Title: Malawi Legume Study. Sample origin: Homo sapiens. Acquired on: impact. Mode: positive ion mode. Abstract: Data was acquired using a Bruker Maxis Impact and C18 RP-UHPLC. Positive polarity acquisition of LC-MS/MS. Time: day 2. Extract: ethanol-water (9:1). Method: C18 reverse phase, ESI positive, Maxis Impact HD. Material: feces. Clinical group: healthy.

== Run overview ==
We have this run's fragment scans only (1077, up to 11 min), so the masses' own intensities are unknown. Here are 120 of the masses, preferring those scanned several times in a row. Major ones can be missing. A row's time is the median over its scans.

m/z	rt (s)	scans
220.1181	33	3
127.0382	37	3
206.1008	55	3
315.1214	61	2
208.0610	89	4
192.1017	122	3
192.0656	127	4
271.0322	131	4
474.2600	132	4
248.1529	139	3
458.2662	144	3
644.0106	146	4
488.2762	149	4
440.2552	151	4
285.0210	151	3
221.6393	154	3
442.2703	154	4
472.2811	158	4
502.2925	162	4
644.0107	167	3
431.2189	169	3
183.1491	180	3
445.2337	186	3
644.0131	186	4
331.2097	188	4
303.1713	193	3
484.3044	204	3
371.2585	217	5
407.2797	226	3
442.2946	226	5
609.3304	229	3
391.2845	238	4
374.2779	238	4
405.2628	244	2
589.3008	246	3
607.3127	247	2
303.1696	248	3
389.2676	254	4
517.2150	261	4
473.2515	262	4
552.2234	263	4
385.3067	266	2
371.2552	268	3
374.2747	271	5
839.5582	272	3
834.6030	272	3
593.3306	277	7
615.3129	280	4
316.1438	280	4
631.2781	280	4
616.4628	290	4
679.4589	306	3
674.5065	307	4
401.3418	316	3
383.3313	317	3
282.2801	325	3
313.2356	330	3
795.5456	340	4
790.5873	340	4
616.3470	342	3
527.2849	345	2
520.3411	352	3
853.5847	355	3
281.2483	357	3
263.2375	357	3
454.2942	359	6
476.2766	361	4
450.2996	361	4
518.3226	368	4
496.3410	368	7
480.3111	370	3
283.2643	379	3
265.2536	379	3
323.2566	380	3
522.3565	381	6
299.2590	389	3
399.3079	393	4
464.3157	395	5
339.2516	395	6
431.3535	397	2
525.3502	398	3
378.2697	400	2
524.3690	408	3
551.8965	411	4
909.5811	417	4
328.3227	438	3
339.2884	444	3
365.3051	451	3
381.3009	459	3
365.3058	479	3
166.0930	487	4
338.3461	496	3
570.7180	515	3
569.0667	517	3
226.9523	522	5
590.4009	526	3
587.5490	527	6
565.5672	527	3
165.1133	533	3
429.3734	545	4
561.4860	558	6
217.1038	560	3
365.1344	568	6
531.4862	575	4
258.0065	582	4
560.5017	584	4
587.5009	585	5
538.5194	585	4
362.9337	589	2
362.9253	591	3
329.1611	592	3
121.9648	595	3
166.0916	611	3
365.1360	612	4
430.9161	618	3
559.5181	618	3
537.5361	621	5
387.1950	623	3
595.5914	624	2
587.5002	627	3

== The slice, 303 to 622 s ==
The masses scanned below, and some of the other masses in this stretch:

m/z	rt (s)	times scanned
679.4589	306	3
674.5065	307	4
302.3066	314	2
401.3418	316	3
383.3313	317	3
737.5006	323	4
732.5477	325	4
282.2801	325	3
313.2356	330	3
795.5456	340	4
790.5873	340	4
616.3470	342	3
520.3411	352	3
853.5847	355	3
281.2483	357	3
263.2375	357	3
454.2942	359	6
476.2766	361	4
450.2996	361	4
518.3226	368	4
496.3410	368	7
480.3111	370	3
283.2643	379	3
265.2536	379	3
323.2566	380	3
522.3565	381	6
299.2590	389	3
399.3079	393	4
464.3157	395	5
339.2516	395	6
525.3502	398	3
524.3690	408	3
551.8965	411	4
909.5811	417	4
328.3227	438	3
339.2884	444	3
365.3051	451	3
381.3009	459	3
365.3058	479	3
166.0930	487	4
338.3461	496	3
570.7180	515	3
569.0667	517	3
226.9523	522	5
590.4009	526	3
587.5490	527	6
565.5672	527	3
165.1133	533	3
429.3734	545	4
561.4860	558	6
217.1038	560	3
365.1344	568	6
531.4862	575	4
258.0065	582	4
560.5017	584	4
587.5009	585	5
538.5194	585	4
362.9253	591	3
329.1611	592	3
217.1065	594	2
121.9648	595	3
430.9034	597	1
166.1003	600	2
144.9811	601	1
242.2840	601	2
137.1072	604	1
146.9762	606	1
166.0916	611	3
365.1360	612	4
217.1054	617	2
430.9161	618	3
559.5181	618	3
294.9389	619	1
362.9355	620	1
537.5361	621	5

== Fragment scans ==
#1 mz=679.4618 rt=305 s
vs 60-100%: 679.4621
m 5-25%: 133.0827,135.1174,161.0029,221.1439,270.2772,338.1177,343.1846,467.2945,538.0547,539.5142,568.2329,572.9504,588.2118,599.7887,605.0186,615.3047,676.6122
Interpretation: Best ion formula, uncertain: C33H68NaO12+. This ion alone may not settle the call.

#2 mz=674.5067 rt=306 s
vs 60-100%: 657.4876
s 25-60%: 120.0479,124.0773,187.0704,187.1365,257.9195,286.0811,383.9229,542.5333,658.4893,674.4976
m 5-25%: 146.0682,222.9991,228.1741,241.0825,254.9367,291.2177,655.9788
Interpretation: Best ion formula, uncertain: C33H72NO12+. A better scan would help confirm this.

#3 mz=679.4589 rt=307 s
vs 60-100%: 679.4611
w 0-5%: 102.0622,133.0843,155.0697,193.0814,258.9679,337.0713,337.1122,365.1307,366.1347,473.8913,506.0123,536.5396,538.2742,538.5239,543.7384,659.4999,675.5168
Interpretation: Best ion formula, uncertain: C33H68NaO12+. This ion alone may not settle the call.

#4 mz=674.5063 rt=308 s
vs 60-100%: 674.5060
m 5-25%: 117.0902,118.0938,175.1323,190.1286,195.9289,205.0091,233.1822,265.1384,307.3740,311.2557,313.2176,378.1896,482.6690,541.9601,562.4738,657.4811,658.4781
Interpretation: Best ion formula, uncertain: C33H72NO12+. A better scan would help confirm this.

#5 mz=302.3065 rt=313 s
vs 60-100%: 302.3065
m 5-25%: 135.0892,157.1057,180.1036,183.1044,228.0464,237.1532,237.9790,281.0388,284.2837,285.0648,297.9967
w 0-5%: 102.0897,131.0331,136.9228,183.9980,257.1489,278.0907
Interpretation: Best ion formula, uncertain: C18H40NO2+. A better scan would help confirm this.

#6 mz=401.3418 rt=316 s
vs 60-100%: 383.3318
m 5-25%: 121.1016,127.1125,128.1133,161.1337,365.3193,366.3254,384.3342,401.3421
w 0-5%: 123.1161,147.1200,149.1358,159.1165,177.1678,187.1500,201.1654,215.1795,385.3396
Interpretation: [M+H]+ of C27H44O2; a weak lead is 24-oxocholesterol (LMST01010133), CC(C)C(=O)CCC(C)C1CCC2C3CC=C4CC(O)CCC4(C)C3CCC12C or something close to it. Estimated probability 0.57. Class: Steroids and steroid derivatives.
Peak assignments:
- m/z 121.1016 C9H13+
- m/z 123.1161 C9H15+
- m/z 127.1125 C8H15O+
- m/z 159.1165 C12H15+
- m/z 161.1337 C12H17+
- m/z 201.1654 C15H21+
- m/z 215.1795 C16H23+
- m/z 365.3193 C27H41+
- m/z 383.3318 C27H43O+
- m/z 401.3421 C27H45O2+ precursor
Structure candidates for C27H44O2 [M+H]+, most likely first:
- 24-oxocholesterol (LMST01010133), CC(C)C(=O)CCC(C)C1CCC2C3CC=C4CC(O)CCC4(C)C3CCC12C: 27%
- none of these: 73%

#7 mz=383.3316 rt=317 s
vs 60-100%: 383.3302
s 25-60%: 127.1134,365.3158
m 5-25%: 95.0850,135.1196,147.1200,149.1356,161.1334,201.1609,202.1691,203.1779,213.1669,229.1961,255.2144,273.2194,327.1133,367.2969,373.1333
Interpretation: Comes out with scan 6, and together they fit one molecule, C27H44O2, as [M+H]+ there and [M+H-H2O]+ here. That would make the ion C27H43O+.

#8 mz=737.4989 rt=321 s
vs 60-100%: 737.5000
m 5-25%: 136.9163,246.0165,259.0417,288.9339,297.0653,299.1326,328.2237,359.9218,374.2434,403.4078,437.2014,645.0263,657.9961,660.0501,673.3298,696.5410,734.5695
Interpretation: Best ion formula, uncertain: C36H74NaO13+. This ion alone may not settle the call.

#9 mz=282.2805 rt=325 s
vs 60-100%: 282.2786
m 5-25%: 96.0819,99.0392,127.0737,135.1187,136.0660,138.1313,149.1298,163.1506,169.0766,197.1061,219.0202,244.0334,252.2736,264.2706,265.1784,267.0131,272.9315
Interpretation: Ion formula C18H36NO+; adduct and structure open. A better scan would help confirm this.

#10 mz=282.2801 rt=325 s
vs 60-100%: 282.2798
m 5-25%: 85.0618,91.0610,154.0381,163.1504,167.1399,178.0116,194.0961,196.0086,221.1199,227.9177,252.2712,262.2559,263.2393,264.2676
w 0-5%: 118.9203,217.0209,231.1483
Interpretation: Best ion formula, uncertain: C18H36NO+.

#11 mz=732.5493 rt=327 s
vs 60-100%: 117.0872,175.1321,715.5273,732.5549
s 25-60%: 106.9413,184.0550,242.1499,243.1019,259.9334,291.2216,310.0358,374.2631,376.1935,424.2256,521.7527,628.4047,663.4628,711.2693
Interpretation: Best ion formula, uncertain: C36H78NO13+. A better scan would help confirm this.

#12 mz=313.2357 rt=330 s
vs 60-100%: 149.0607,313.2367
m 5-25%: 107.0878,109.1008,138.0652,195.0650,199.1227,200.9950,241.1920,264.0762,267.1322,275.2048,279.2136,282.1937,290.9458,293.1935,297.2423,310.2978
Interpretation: Best ion formula, uncertain: C18H33O4+. A better scan would help confirm this. Estimated probability 0.82.
Peak assignments:
- m/z 109.1008 C8H13+
- m/z 149.0607 C9H9O2+
- m/z 313.2367 C18H33O4+ precursor

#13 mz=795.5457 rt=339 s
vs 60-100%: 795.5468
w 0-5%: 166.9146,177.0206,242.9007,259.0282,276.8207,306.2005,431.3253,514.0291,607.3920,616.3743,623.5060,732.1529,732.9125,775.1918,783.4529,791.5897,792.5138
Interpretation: Best ion formula, uncertain: C39H80NaO14+. This ion alone may not settle the call.

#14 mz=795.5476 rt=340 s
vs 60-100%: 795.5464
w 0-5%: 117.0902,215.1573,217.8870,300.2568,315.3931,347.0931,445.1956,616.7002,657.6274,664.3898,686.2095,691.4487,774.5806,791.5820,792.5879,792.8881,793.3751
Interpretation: Best ion formula, uncertain: C39H80NaO14+. This ion alone may not settle the call.

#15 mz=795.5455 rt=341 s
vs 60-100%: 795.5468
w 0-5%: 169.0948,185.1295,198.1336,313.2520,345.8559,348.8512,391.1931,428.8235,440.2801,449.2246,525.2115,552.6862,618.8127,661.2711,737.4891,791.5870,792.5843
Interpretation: Best ion formula, uncertain: C43H81NaO9P+. This ion alone may not settle the call.

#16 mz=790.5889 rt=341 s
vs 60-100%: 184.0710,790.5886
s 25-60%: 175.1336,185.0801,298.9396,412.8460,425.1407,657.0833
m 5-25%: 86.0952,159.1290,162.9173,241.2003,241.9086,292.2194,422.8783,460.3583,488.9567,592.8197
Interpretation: Best ion formula, uncertain: C43H85NO9P+. This ion alone may not settle the call.

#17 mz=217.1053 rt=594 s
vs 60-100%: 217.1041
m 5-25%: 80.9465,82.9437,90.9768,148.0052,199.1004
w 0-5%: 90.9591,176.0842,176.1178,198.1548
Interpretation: Likely inorganic or metal-containing ion. Estimated probability 0.80.

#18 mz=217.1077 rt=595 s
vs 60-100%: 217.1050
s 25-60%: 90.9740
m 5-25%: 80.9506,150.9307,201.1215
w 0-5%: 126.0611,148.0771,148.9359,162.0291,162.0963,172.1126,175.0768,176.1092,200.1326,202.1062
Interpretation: Likely inorganic or metal-containing ion. A better scan would help confirm this. Estimated probability 0.76.

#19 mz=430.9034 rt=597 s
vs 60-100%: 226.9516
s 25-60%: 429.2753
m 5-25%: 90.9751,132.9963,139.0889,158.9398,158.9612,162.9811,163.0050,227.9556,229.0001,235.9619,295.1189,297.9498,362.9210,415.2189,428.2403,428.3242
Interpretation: Likely inorganic or metal-containing ion. A better scan would help confirm this. Estimated probability 0.72.

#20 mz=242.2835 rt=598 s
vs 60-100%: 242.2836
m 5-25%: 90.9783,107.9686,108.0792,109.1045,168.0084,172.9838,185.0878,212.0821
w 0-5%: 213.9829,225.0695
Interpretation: Ion formula C16H36N+; adduct and structure open. A better scan would help confirm this.

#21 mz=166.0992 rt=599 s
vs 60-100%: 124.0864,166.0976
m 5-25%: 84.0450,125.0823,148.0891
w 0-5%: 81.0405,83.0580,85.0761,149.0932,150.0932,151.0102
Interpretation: Ion C8H12N3O+, likely [M+H]+ of C8H11N3O; structure open. Estimated probability 0.83.
Peak assignments:
- m/z 84.0450 C4H6NO+
- m/z 124.0864 C6H10N3+
- m/z 166.0976 C8H12N3O+ precursor
Structure candidates for C8H11N3O [M+H]+, most likely first:
- CC(=O)Nc1ccc(C)c(N)n1 (in silico): 8%
- N-(2,4-diaminophenyl)acetamide, CC(=O)Nc1ccc(N)cc1N: 8%
- CC(=O)Nc1nc(N)ccc1C (in silico): 4%
- CC(=O)Nc1cc(C)cc(N)n1 (in silico): 4%
- none of these: 76%

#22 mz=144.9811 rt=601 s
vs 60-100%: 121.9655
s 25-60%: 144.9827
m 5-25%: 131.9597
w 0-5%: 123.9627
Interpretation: Likely inorganic or metal-containing ion. A better scan would help confirm this. Estimated probability 0.71.

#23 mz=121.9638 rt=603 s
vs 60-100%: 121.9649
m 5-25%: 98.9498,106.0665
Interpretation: Likely inorganic or metal-containing ion. A better scan would help confirm this. Estimated probability 0.77.

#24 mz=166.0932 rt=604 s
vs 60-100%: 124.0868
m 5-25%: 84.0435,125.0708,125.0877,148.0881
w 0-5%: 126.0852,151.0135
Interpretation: Best ion formula, uncertain: C10H13O2+. The selected precursor is its M+1 isotope peak. Estimated probability 0.57.

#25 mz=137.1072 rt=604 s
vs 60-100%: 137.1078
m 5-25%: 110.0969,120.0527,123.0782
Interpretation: Ion C8H13N2+, likely [M+H]+ of C8H12N2; structure open.

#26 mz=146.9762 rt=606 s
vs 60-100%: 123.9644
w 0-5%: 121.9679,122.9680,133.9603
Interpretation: Likely inorganic or metal-containing ion. Estimated probability 0.80.

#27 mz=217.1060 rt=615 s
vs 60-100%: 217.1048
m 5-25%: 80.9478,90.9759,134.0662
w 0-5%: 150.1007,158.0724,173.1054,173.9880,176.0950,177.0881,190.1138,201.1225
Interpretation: Likely inorganic or metal-containing ion. A better scan would help confirm this. Estimated probability 0.73.

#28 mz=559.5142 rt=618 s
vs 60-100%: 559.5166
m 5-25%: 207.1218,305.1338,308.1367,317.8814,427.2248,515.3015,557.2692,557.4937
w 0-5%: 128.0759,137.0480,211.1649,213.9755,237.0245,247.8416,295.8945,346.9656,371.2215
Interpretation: Best ion formula, uncertain: C34H68N2NaO2+. This ion alone may not settle the call.

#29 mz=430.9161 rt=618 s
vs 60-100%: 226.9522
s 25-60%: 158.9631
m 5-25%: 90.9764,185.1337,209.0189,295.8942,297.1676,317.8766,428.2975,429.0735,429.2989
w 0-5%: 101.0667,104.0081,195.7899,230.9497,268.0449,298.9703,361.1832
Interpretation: Likely salt cluster ion. A better scan would help confirm this. Estimated probability 0.57.

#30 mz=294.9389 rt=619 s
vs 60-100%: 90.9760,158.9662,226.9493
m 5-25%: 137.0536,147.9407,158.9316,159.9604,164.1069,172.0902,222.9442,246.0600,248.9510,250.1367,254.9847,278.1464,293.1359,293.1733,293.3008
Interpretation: Likely salt cluster ion. Estimated probability 0.97.

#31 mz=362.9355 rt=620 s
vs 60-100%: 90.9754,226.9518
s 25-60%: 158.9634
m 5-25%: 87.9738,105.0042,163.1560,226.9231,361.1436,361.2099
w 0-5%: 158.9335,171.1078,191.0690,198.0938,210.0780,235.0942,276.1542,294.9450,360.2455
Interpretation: Likely inorganic or metal-containing ion. Estimated probability 0.80.

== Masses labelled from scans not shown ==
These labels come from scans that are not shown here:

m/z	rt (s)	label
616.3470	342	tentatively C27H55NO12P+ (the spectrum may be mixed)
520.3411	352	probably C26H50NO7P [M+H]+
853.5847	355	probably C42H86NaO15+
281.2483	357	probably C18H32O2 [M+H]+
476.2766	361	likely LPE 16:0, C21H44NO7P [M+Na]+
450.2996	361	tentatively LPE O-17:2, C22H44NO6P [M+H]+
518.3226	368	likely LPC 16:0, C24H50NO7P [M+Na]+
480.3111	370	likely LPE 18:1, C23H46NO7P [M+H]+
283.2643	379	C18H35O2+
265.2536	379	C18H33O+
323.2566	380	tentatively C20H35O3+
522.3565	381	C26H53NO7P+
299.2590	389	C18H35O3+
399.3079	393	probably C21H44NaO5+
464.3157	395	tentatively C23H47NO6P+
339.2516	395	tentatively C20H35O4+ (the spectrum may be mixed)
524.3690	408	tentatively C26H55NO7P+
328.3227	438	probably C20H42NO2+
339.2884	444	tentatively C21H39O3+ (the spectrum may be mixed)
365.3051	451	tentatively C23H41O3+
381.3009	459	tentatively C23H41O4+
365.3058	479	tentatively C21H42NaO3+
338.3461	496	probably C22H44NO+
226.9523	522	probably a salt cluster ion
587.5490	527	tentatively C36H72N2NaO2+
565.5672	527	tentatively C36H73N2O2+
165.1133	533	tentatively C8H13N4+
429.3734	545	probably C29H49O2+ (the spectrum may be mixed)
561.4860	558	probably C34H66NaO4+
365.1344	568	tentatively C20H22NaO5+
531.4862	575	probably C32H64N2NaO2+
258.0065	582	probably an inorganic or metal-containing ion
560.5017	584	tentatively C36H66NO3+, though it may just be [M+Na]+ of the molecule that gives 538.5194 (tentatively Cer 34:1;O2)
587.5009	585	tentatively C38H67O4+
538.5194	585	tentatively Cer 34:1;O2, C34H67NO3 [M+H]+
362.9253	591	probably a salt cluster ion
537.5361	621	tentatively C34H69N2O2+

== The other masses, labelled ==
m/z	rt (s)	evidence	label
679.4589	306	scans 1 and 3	tentatively C33H68NaO12+
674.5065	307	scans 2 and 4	tentatively C33H72NO12+
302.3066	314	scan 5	tentatively C18H40NO2+
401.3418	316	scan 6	tentatively 24-oxocholesterol (LMST01010133) or an isomer, C27H44O2 [M+H]+
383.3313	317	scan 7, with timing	probably [M+H-H2O]+ of the molecule that gives 401.3418 (tentatively 24-oxocholesterol (LMST01010133) or an isomer)
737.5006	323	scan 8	tentatively C36H74NaO13+
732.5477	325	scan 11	tentatively C36H78NO13+
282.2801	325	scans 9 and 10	probably C18H36NO+
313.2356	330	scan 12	tentatively C18H33O4+
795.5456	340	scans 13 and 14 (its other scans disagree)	tentatively C39H80NaO14+
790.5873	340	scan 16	tentatively C43H85NO9P+
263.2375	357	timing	probably [M+H-H2O]+ of the molecule that gives 281.2483 (C18H32O2)
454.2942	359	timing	probably [M+H]+ of the molecule that gives 476.2766 (likely LPE 16:0)
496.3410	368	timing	probably [M+H]+ of the molecule that gives 518.3226 (likely LPC 16:0)
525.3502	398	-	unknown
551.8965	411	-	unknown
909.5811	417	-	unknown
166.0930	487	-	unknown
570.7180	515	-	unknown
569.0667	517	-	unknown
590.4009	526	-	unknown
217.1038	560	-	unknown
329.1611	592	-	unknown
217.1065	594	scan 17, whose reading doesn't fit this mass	unknown
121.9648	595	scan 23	probably an inorganic or metal-containing ion
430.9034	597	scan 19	probably an inorganic or metal-containing ion
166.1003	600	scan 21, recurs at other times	probably C8H11N3O [M+H]+ (perhaps background, or a peak's tail)
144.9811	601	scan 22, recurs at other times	probably an inorganic or metal-containing ion (perhaps background, or a peak's tail)
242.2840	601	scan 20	probably C16H36N+
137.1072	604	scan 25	probably C8H12N2 [M+H]+
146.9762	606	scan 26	probably an inorganic or metal-containing ion
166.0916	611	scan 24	perhaps an isotope peak of C10H13O2+
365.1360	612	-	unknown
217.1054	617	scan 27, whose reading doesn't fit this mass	unknown
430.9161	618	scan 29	probably a salt cluster ion
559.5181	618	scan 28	tentatively C34H68N2NaO2+
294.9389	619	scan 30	probably a salt cluster ion
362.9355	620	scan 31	probably an inorganic or metal-containing ion

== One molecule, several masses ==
- At 316 s, 2 masses probably come from one molecule, tentatively 24-oxocholesterol (LMST01010133) or an isomer (C27H44O2): 401.3418 [M+H]+ and 383.3313 [M+H-H2O]+.
- At 357 s, 2 masses probably come from one molecule, C18H32O2: 281.2483 [M+H]+ and 263.2375 [M+H-H2O]+.
- At 361 s, 2 masses probably come from one molecule, likely LPE 16:0 (C21H44NO7P): 476.2766 [M+Na]+ and 454.2942 [M+H]+.
- At 368 s, 2 masses probably come from one molecule, likely LPC 16:0 (C24H50NO7P): 518.3226 [M+Na]+ and 496.3410 [M+H]+.